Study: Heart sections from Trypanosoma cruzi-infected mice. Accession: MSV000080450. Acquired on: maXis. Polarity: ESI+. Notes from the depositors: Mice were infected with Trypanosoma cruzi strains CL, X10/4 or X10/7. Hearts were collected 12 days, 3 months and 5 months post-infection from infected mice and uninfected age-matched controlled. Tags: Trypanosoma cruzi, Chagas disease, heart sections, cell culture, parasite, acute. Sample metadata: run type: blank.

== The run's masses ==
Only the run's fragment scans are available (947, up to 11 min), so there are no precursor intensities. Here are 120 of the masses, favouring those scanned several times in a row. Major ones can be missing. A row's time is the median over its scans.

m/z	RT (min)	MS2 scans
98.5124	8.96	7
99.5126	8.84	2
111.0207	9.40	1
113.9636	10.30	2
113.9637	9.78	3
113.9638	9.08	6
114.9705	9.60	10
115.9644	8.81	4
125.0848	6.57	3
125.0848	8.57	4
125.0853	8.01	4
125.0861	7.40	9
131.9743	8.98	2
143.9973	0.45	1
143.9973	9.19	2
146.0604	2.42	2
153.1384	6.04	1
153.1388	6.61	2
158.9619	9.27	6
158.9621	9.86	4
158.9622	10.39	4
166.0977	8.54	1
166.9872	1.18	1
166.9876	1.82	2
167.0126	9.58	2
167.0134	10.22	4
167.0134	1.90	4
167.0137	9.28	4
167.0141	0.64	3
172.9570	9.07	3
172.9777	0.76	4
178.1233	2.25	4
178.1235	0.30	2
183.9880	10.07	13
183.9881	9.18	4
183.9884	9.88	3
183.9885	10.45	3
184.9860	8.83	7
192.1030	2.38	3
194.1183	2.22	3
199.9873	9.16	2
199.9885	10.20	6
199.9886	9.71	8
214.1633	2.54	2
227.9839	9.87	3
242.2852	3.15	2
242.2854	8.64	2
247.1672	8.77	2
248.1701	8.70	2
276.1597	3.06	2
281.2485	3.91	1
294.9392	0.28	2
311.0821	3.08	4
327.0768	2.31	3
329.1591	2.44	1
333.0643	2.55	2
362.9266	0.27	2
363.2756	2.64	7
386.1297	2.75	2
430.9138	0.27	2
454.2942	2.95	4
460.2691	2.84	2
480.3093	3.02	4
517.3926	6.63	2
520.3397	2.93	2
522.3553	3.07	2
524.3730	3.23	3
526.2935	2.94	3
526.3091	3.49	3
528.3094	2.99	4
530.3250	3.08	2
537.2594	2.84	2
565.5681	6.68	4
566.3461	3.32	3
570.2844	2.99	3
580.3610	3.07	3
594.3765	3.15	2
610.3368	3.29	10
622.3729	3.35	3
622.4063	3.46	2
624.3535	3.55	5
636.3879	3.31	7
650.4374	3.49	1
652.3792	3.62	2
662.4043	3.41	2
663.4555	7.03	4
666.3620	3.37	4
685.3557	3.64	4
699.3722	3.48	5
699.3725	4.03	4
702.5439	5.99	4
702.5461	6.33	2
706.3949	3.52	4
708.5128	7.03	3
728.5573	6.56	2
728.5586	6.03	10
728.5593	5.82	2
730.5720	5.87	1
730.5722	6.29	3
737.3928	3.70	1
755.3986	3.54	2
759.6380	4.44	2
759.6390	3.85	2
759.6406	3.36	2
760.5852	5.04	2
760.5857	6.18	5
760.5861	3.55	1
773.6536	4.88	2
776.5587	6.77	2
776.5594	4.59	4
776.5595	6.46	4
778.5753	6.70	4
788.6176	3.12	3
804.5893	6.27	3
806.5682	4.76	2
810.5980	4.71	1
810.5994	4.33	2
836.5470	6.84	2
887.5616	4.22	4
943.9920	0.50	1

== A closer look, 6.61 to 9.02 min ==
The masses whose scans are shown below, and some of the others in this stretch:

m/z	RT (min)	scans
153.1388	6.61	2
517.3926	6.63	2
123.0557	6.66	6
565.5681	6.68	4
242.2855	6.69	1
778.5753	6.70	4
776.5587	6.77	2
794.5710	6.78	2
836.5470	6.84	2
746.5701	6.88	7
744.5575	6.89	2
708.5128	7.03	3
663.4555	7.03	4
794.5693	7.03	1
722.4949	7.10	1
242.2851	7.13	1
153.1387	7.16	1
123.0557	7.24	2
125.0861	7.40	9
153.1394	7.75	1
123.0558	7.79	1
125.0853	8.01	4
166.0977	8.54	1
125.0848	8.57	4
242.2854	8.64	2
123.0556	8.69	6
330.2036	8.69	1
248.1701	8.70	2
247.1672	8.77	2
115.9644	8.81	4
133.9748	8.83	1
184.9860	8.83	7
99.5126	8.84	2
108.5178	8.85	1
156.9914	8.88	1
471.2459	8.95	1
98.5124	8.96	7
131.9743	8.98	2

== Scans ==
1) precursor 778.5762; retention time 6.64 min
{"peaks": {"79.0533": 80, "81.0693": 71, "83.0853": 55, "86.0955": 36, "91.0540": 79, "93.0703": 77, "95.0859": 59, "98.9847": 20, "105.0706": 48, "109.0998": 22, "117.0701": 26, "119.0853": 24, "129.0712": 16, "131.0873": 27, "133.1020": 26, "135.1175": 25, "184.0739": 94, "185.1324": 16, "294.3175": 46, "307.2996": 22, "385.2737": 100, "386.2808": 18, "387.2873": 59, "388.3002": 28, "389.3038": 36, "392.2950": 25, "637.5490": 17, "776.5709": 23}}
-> Ion formula probably C45H81NO7P+.
Annotated peaks:
- 79.0533: C6H7+
- 81.0693: C6H9+
- 83.0853: C6H11+
- 86.0955: C5H12N+
- 91.0540: C7H7+
- 93.0703: C7H9+
- 95.0859: C7H11+
- 98.9847: H4O4P+
- 105.0706: C8H9+
- 109.0998: C8H13+
- 117.0701: C9H9+
- 119.0853: C9H11+
- 129.0712: C10H9+
- 133.1020: C10H13+
- 135.1175: C10H15+
- 185.1324: C14H17+
- 294.3175: C20H40N+
- 307.2996: C21H39O+
- 387.2873: C25H39O3+
- 389.3038: C25H41O3+

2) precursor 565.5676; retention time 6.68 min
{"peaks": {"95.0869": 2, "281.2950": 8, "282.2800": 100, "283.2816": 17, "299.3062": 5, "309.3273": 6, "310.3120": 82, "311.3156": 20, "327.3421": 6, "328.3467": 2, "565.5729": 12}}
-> [M+H]+ of C36H72N2O2; probably N-[2-(hexadecanoylamino)ethyl]octadecanamide, CCCCCCCCCCCCCCCCCC(=O)NCCNC(=O)CCCCCCCCCCCCCCC or a near isomer.
Annotated peaks:
- 281.2950: C18H37N2+
- 282.2800: C18H36NO+
- 299.3062: C18H39N2O+
- 309.3273: C20H41N2+
- 310.3120: C20H40NO+
- 565.5729: C36H73N2O2+ (precursor)

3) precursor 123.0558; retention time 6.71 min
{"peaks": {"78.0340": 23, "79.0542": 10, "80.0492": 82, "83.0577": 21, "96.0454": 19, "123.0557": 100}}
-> [M+H]+ of C6H6N2O, probably Nicotinamide, NC(=O)c1cccnc1.
Ranked candidates for C6H6N2O [M+H]+:
- 0.87 Nicotinamide, NC(=O)c1cccnc1
- 0.13 not listed
Annotated peaks:
- 78.0340: C5H4N+ (CH3NO lost)
- 80.0492: C5H6N+ (HNCO lost)
- 96.0454: C5H6NO+ (HCN lost)
- 123.0557: C6H7N2O+ (precursor)

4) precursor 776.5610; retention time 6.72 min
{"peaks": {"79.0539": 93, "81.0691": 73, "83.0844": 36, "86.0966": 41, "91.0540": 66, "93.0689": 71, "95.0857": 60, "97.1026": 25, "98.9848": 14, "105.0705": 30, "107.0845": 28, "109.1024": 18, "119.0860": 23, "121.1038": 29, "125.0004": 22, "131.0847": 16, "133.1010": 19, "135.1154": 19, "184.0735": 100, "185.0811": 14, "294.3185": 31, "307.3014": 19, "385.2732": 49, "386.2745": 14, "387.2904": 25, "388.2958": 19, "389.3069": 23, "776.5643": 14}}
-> Ion formula C45H79NO7P+; adduct and structure open.
Annotated peaks:
- 79.0539: C6H7+
- 81.0691: C6H9+
- 83.0844: C6H11+
- 86.0966: C5H12N+
- 91.0540: C7H7+
- 93.0689: C7H9+
- 95.0857: C7H11+
- 97.1026: C7H13+
- 98.9848: H4O4P+
- 105.0705: C8H9+
- 107.0845: C8H11+
- 109.1024: C8H13+
- 119.0860: C9H11+
- 131.0847: C10H11+
- 133.1010: C10H13+
- 135.1154: C10H15+
- 185.0811: C9H13O4+
- 307.3014: C21H39O+
- 387.2904: C25H39O3+
- 388.2958: C21H43NO3P+
- 389.3069: C25H41O3+
- 776.5643: C45H79NO7P+ (precursor)

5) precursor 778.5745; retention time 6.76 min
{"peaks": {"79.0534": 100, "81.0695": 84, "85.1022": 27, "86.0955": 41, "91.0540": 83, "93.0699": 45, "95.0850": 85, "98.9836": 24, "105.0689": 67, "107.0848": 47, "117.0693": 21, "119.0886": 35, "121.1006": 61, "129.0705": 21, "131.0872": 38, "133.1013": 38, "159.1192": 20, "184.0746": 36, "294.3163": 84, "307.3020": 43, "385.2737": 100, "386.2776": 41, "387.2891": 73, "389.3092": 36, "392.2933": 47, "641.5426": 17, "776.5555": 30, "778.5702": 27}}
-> Ion formula C45H81NO7P+; adduct and structure open. This scan alone may not settle the call.
Annotated peaks:
- 79.0534: C6H7+
- 81.0695: C6H9+
- 85.1022: C6H13+
- 86.0955: C5H12N+
- 91.0540: C7H7+
- 93.0699: C7H9+
- 95.0850: C7H11+
- 98.9836: H4O4P+
- 105.0689: C8H9+
- 107.0848: C8H11+
- 117.0693: C9H9+
- 121.1006: C9H13+
- 129.0705: C10H9+
- 133.1013: C10H13+
- 294.3163: C20H40N+
- 307.3020: C21H39O+
- 387.2891: C25H39O3+
- 778.5702: C45H81NO7P+ (precursor)

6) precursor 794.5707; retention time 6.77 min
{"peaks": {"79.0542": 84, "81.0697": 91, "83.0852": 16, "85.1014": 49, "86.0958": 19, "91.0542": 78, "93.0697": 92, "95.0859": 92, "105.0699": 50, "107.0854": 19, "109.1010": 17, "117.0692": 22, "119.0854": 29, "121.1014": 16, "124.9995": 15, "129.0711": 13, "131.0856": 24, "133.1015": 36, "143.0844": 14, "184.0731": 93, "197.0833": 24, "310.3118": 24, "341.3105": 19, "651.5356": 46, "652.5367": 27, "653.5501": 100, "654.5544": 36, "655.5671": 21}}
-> Ion formula C45H81NO8P+; adduct and structure open.
Annotated peaks:
- 79.0542: C6H7+
- 81.0697: C6H9+
- 83.0852: C6H11+
- 85.1014: C6H13+
- 86.0958: C5H12N+
- 91.0542: C7H7+
- 93.0697: C7H9+
- 95.0859: C7H11+
- 105.0699: C8H9+
- 107.0854: C8H11+
- 109.1010: C8H13+
- 117.0692: C9H9+
- 119.0854: C9H11+
- 121.1014: C9H13+
- 129.0711: C10H9+
- 131.0856: C10H11+
- 133.1015: C10H13+
- 143.0844: C11H11+
- 310.3118: C20H40NO+
- 652.5367: C39H75NO4P+ (C6H6O4 lost)
- 653.5501: C43H73O4+ (C2H8NO4P lost)
- 655.5671: C43H75O4+ (C2H6NO4P lost)

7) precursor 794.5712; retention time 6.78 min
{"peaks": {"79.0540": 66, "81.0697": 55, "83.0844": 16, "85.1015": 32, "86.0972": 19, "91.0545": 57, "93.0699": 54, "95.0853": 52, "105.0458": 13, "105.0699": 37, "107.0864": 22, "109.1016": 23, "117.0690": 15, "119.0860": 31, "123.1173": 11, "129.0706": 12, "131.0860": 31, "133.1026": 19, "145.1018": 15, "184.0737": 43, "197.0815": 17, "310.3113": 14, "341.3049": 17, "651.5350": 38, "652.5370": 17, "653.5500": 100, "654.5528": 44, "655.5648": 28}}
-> Ion formula C45H81NO8P+; adduct and structure open. This scan alone may not settle the call.
Annotated peaks:
- 79.0540: C6H7+
- 81.0697: C6H9+
- 83.0844: C6H11+
- 85.1015: C6H13+
- 86.0972: C5H12N+
- 91.0545: C7H7+
- 93.0699: C7H9+
- 95.0853: C7H11+
- 105.0699: C8H9+
- 107.0864: C8H11+
- 109.1016: C8H13+
- 117.0690: C9H9+
- 119.0860: C9H11+
- 123.1173: C9H15+
- 129.0706: C10H9+
- 131.0860: C10H11+
- 133.1026: C10H13+
- 145.1018: C11H13+
- 197.0815: C10H13O4+
- 310.3113: C20H40NO+
- 341.3049: C21H41O3+
- 653.5500: C43H73O4+ (C2H8NO4P lost)
- 655.5648: C43H75O4+ (C2H6NO4P lost)

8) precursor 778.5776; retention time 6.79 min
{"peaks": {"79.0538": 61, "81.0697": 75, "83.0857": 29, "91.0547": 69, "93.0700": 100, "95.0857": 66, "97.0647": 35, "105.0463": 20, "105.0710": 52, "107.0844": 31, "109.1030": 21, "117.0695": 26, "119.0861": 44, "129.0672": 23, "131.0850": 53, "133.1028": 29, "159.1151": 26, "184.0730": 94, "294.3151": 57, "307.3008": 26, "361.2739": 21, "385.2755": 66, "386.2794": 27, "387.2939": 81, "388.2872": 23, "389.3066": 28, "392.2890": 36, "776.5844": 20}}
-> Ion formula C45H81NO7P+; adduct and structure open. Likely class: Glycerophospholipids.
Annotated peaks:
- 79.0538: C6H7+
- 81.0697: C6H9+
- 83.0857: C6H11+
- 91.0547: C7H7+
- 93.0700: C7H9+
- 95.0857: C7H11+
- 97.0647: C6H9O+
- 105.0710: C8H9+
- 107.0844: C8H11+
- 117.0695: C9H9+
- 119.0861: C9H11+
- 131.0850: C10H11+
- 294.3151: C20H40N+
- 307.3008: C21H39O+
- 361.2739: C23H37O3+
- 385.2755: C25H37O3+
- 388.2872: C24H38NO3+
- 389.3066: C25H41O3+
- 392.2890: C20H43NO4P+

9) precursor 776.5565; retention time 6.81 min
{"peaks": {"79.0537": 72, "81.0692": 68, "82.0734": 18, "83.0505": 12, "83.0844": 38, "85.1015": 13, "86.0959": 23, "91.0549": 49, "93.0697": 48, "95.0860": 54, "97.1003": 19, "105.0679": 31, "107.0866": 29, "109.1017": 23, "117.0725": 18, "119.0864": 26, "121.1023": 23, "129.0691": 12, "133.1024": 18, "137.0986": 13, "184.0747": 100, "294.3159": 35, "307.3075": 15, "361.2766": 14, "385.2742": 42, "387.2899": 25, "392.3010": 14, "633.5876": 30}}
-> Ion formula probably C45H79NO7P+.
Annotated peaks:
- 79.0537: C6H7+
- 81.0692: C6H9+
- 83.0505: C5H7O+
- 83.0844: C6H11+
- 85.1015: C6H13+
- 86.0959: C5H12N+
- 91.0549: C7H7+
- 93.0697: C7H9+
- 95.0860: C7H11+
- 97.1003: C7H13+
- 107.0866: C8H11+
- 109.1017: C8H13+
- 119.0864: C9H11+
- 121.1023: C9H13+
- 129.0691: C10H9+
- 133.1024: C10H13+
- 294.3159: C20H40N+
- 387.2899: C25H39O3+

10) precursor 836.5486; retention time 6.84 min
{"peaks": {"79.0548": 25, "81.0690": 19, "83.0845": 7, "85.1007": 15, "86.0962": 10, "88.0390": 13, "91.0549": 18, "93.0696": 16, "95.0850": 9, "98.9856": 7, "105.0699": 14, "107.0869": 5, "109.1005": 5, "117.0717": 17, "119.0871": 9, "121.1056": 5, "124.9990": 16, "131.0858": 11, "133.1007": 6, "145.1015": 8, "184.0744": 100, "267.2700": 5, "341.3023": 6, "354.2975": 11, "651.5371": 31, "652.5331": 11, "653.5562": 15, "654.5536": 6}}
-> Probably PS 40:6, C46H78NO10P, as [M+H]+.
Annotated peaks:
- 79.0548: C6H7+
- 81.0690: C6H9+
- 83.0845: C6H11+
- 85.1007: C6H13+
- 86.0962: C5H12N+
- 88.0390: C3H6NO2+
- 91.0549: C7H7+
- 93.0696: C7H9+
- 95.0850: C7H11+
- 98.9856: H4O4P+
- 105.0699: C8H9+
- 107.0869: C8H11+
- 109.1005: C8H13+
- 131.0858: C10H11+
- 133.1007: C10H13+
- 145.1015: C11H13+
- 267.2700: C18H35O+
- 341.3023: C21H41O3+
- 354.2975: C21H40NO3+

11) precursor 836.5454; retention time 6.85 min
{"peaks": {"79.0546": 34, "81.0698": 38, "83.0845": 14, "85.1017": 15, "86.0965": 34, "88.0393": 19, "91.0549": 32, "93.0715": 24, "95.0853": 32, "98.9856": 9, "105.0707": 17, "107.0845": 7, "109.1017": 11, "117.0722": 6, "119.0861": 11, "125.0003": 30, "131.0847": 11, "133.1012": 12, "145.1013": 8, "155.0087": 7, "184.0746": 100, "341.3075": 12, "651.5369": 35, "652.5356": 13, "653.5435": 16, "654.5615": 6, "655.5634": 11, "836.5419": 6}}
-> Level 3: PS 40:6 | C46H78NO10P | [M+H]+. Sum composition; the individual chains are not resolved.
Annotated peaks:
- 79.0546: C6H7+
- 81.0698: C6H9+
- 83.0845: C6H11+
- 85.1017: C6H13+
- 88.0393: C3H6NO2+
- 91.0549: C7H7+
- 95.0853: C7H11+
- 105.0707: C8H9+
- 107.0845: C8H11+
- 109.1017: C8H13+
- 119.0861: C9H11+
- 131.0847: C10H11+
- 133.1012: C10H13+
- 145.1013: C11H13+
- 836.5419: C46H79NO10P+ (precursor)

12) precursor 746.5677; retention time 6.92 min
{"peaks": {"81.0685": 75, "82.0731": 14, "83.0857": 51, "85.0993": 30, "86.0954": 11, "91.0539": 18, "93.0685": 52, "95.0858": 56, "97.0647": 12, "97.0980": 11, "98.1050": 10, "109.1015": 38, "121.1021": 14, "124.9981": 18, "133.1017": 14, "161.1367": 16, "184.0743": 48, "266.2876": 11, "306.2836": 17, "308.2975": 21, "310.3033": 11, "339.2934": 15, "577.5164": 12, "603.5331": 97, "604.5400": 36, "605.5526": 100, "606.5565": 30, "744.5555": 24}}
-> Ion formula C41H81NO8P+; adduct and structure open.
Annotated peaks:
- 81.0685: C6H9+
- 83.0857: C6H11+
- 86.0954: C5H12N+
- 91.0539: C7H7+
- 93.0685: C7H9+
- 95.0858: C7H11+
- 97.0647: C6H9O+
- 109.1015: C8H13+
- 121.1021: C9H13+
- 133.1017: C10H13+
- 577.5164: C37H69O4+ (C4H12NO4P lost)
- 603.5331: C39H71O4+
- 604.5400: C35H75NO4P+ (C6H6O4 lost)
- 605.5526: C39H73O4+ (C2H8NO4P lost)

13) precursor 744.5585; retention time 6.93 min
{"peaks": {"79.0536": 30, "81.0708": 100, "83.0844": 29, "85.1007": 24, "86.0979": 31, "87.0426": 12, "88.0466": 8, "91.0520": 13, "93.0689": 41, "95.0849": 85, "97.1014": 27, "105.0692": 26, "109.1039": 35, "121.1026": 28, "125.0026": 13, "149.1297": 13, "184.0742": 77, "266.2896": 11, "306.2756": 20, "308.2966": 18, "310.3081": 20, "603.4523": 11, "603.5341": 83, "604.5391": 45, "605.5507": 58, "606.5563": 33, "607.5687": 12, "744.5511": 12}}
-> Ion formula probably C41H79NO8P+.
Annotated peaks:
- 79.0536: C6H7+
- 81.0708: C6H9+
- 83.0844: C6H11+
- 85.1007: C6H13+
- 86.0979: C5H12N+
- 87.0426: C4H7O2+
- 93.0689: C7H9+
- 95.0849: C7H11+
- 97.1014: C7H13+
- 105.0692: C8H9+
- 308.2966: C20H38NO+
- 310.3081: C20H40NO+
- 603.5341: C39H71O4+ (C2H8NO4P lost)
- 604.5391: C35H75NO4P+ (C6H4O4 lost)
- 605.5507: C39H73O4+ (C2H6NO4P lost)
- 607.5687: C39H75O4+ (C2H4NO4P lost)
- 744.5511: C41H79NO8P+ (precursor)

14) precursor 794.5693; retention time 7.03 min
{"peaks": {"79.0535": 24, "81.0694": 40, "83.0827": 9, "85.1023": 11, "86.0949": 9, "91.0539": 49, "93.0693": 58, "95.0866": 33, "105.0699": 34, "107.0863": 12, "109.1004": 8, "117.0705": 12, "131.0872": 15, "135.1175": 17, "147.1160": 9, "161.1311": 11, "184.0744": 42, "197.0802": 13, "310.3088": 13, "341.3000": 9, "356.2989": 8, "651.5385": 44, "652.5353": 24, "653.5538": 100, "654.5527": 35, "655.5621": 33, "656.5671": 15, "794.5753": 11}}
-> Ion formula C45H81NO8P+; adduct and structure open. Likely class: Glycerophospholipids.
Annotated peaks:
- 79.0535: C6H7+
- 81.0694: C6H9+
- 85.1023: C6H13+
- 86.0949: C5H12N+
- 91.0539: C7H7+
- 93.0693: C7H9+
- 95.0866: C7H11+
- 105.0699: C8H9+
- 107.0863: C8H11+
- 109.1004: C8H13+
- 117.0705: C9H9+
- 135.1175: C10H15+
- 147.1160: C11H15+
- 161.1311: C12H17+
- 197.0802: C10H13O4+
- 310.3088: C20H40NO+
- 651.5385: C43H71O4+
- 653.5538: C43H73O4+ (C2H8NO4P lost)
- 654.5527: C39H77NO4P+ (C6H4O4 lost)
- 794.5753: C45H81NO8P+ (precursor)

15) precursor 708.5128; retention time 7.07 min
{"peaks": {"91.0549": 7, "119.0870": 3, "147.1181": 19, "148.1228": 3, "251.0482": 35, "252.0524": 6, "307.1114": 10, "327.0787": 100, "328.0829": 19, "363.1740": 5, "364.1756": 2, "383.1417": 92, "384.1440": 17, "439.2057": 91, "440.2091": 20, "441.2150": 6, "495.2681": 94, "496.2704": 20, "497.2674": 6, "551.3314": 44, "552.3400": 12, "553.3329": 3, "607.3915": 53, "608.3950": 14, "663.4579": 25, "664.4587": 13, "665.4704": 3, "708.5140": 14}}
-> Losses from the precursor: C2H7N to 663.4579. Fragments with one fitting formula: 91.0549 C7H7+. Formula candidates: C37H75NO9P+ 0.16. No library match.

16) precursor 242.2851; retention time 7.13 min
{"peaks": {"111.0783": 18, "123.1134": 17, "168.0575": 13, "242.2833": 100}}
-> Ion formula probably C16H36N+.

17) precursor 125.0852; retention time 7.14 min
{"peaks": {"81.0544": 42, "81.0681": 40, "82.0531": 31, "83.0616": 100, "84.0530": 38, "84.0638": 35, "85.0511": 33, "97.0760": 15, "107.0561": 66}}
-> Fragments with one fitting formula: 83.0616 C4H7N2+. No confident formula. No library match.

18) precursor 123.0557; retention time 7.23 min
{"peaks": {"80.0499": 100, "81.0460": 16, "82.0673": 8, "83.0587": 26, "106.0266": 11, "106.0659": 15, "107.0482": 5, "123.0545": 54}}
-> Ion C6H7N2O+, likely [M+H]+ of C6H6N2O; structure open. This scan alone may not settle the call.
Annotated peaks:
- 80.0499: C5H6N+ (HNCO lost)
- 81.0460: C4H5N2+ (C2H2O lost)
- 123.0545: C6H7N2O+ (precursor)

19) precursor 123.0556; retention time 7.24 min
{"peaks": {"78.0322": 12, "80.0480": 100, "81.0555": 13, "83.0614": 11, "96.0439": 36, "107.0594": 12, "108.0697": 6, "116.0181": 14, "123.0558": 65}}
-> [M+H]+ of C6H6N2O, probably Nicotinamide, NC(=O)c1cccnc1.
Ranked candidates for C6H6N2O [M+H]+:
- 0.87 Nicotinamide, NC(=O)c1cccnc1
- 0.13 not listed
Annotated peaks:
- 80.0480: C5H6N+ (HNCO lost)
- 96.0439: C5H6NO+ (HCN lost)
- 123.0558: C6H7N2O+ (precursor)

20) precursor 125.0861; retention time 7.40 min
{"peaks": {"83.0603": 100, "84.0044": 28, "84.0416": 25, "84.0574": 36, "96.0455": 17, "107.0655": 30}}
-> Fragments with one fitting formula: 96.0455 C5H6NO+. No confident formula. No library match.

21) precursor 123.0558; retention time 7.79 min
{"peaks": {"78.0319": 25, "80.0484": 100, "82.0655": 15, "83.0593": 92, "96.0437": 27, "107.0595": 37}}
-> [M+H]+ of C6H6N2O, probably Nicotinamide, NC(=O)c1cccnc1. This scan alone may not settle the call.
Ranked candidates for C6H6N2O [M+H]+:
- 0.77 Nicotinamide, NC(=O)c1cccnc1
- 0.23 not listed
Annotated peaks:
- 80.0484: C5H6N+ (HNCO lost)
- 96.0437: C5H6NO+ (HCN lost)

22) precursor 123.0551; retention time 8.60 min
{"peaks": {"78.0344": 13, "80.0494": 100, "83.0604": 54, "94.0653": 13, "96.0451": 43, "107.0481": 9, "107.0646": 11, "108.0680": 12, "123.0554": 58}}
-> [M+H]+ of C6H6N2O, probably Nicotinamide, NC(=O)c1cccnc1.
Ranked candidates for C6H6N2O [M+H]+:
- 0.83 Nicotinamide, NC(=O)c1cccnc1
- 0.17 not listed
Annotated peaks:
- 78.0344: C5H4N+ (CH3NO lost)
- 80.0494: C5H6N+ (HNCO lost)
- 96.0451: C5H6NO+ (HCN lost)
- 123.0554: C6H7N2O+ (precursor)

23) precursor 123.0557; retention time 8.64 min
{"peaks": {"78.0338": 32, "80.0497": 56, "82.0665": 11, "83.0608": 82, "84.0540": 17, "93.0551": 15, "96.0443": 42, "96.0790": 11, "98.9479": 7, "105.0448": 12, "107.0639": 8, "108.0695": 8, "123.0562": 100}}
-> [M+H]+ of C6H6N2O, probably Nicotinamide, NC(=O)c1cccnc1.
Ranked candidates for C6H6N2O [M+H]+:
- 0.82 Nicotinamide, NC(=O)c1cccnc1
- 0.06 Isonicotinamide, NC(=O)c1ccncc1
- 0.12 not listed
Annotated peaks:
- 78.0338: C5H4N+ (CH3NO lost)
- 80.0497: C5H6N+ (HNCO lost)
- 96.0443: C5H6NO+ (HCN lost)
- 105.0448: C6H5N2+ (H2O lost)
- 123.0562: C6H7N2O+ (precursor)

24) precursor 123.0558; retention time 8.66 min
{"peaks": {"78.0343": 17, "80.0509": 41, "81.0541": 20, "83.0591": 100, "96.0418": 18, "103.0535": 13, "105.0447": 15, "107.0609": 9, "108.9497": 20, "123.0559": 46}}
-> [M+H]+ of C6H6N2O; a weak lead is Nicotinamide, NC(=O)c1cccnc1 or something close to it.
Ranked candidates for C6H6N2O [M+H]+:
- 0.37 Nicotinamide, NC(=O)c1cccnc1
- 0.03 Isonicotinamide, NC(=O)c1ccncc1
- 0.03 2,4-diazabicyclo[4.2.0]octa-1(6),4-dien-3-one, O=c1ncc2c([nH]1)CC2
- 0.57 not listed
Annotated peaks:
- 78.0343: C5H4N+ (CH3NO lost)
- 80.0509: C5H6N+ (HNCO lost)
- 105.0447: C6H5N2+ (H2O lost)
- 123.0559: C6H7N2O+ (precursor)

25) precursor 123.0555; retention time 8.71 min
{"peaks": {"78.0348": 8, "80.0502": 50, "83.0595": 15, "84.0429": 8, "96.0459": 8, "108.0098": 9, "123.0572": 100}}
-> Losses from the precursor: HNCO to 80.0502, CH3NO to 78.0348. Formula candidates: C6H7N2O+ 0.79. Top candidate: [M+H]+ of C6H6N2O. If C6H7N2O+: peaks explained: 84.0429 C4H6NO+, 80.0502 C5H6N+, 78.0348 C5H4N+. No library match.

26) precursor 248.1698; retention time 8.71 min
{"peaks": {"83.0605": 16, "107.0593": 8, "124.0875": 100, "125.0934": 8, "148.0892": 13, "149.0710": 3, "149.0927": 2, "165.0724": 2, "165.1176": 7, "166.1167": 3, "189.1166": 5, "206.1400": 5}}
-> Ion formula C12H19N6+; adduct and structure open. What was isolated is the M+1 isotope of that ion.

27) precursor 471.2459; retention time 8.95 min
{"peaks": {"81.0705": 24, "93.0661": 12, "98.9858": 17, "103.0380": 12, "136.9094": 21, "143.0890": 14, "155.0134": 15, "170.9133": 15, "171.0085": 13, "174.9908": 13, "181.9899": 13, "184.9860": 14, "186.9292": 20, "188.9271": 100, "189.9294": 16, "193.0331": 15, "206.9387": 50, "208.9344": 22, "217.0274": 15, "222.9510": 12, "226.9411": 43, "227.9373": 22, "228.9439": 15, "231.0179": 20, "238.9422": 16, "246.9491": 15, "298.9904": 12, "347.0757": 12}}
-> Fragments with one fitting formula: 103.0380 C4H7O3+, 81.0705 C6H9+. No confident formula. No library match.

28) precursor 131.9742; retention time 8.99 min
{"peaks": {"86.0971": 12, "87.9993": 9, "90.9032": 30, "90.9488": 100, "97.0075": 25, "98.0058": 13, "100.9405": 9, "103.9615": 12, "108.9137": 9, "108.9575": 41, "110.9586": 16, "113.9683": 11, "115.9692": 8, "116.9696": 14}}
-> Likely inorganic or metal-containing ion.

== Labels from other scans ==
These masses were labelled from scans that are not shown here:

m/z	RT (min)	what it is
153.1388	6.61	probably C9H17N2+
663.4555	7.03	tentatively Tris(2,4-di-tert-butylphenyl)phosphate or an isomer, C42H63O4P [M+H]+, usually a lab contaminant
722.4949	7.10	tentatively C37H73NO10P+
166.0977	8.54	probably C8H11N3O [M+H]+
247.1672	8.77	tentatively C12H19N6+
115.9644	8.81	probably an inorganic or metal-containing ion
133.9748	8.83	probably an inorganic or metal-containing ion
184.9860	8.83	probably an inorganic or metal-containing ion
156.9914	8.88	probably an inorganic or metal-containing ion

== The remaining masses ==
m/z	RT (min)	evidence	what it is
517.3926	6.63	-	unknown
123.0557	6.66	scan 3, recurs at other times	likely Nicotinamide, C6H6N2O [M+H]+ (perhaps background, or a peak's tail)
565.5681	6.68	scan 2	likely N-[2-(hexadecanoylamino)ethyl]octadecanamide or an isomer, C36H72N2O2 [M+H]+, usually a lab contaminant
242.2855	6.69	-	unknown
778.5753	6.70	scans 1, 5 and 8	tentatively C45H81NO7P+
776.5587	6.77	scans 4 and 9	C45H79NO7P+
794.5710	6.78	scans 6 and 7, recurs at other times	C45H81NO8P+ (perhaps background, or a peak's tail)
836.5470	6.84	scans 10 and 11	likely PS 40:6, C46H78NO10P [M+H]+
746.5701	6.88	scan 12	C41H81NO8P+
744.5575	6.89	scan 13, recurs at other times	tentatively C41H79NO8P+ (perhaps background, or a peak's tail)
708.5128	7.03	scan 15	unknown
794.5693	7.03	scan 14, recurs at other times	C45H81NO8P+ (perhaps background, or a peak's tail)
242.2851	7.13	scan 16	tentatively C16H36N+
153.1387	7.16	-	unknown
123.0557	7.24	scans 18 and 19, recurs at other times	likely Nicotinamide, C6H6N2O [M+H]+ (perhaps background, or a peak's tail)
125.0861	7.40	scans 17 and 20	unknown
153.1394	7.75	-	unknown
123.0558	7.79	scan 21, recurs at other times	likely Nicotinamide, C6H6N2O [M+H]+ (perhaps background, or a peak's tail)
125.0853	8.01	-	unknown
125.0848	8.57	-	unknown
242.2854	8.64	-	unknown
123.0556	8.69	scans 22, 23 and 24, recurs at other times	likely Nicotinamide, C6H6N2O [M+H]+ (perhaps background, or a peak's tail)
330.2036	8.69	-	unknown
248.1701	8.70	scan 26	perhaps an isotope peak of C12H19N6+
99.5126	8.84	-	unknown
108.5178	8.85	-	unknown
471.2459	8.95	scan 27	unknown
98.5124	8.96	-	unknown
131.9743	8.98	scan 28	probably an inorganic or metal-containing ion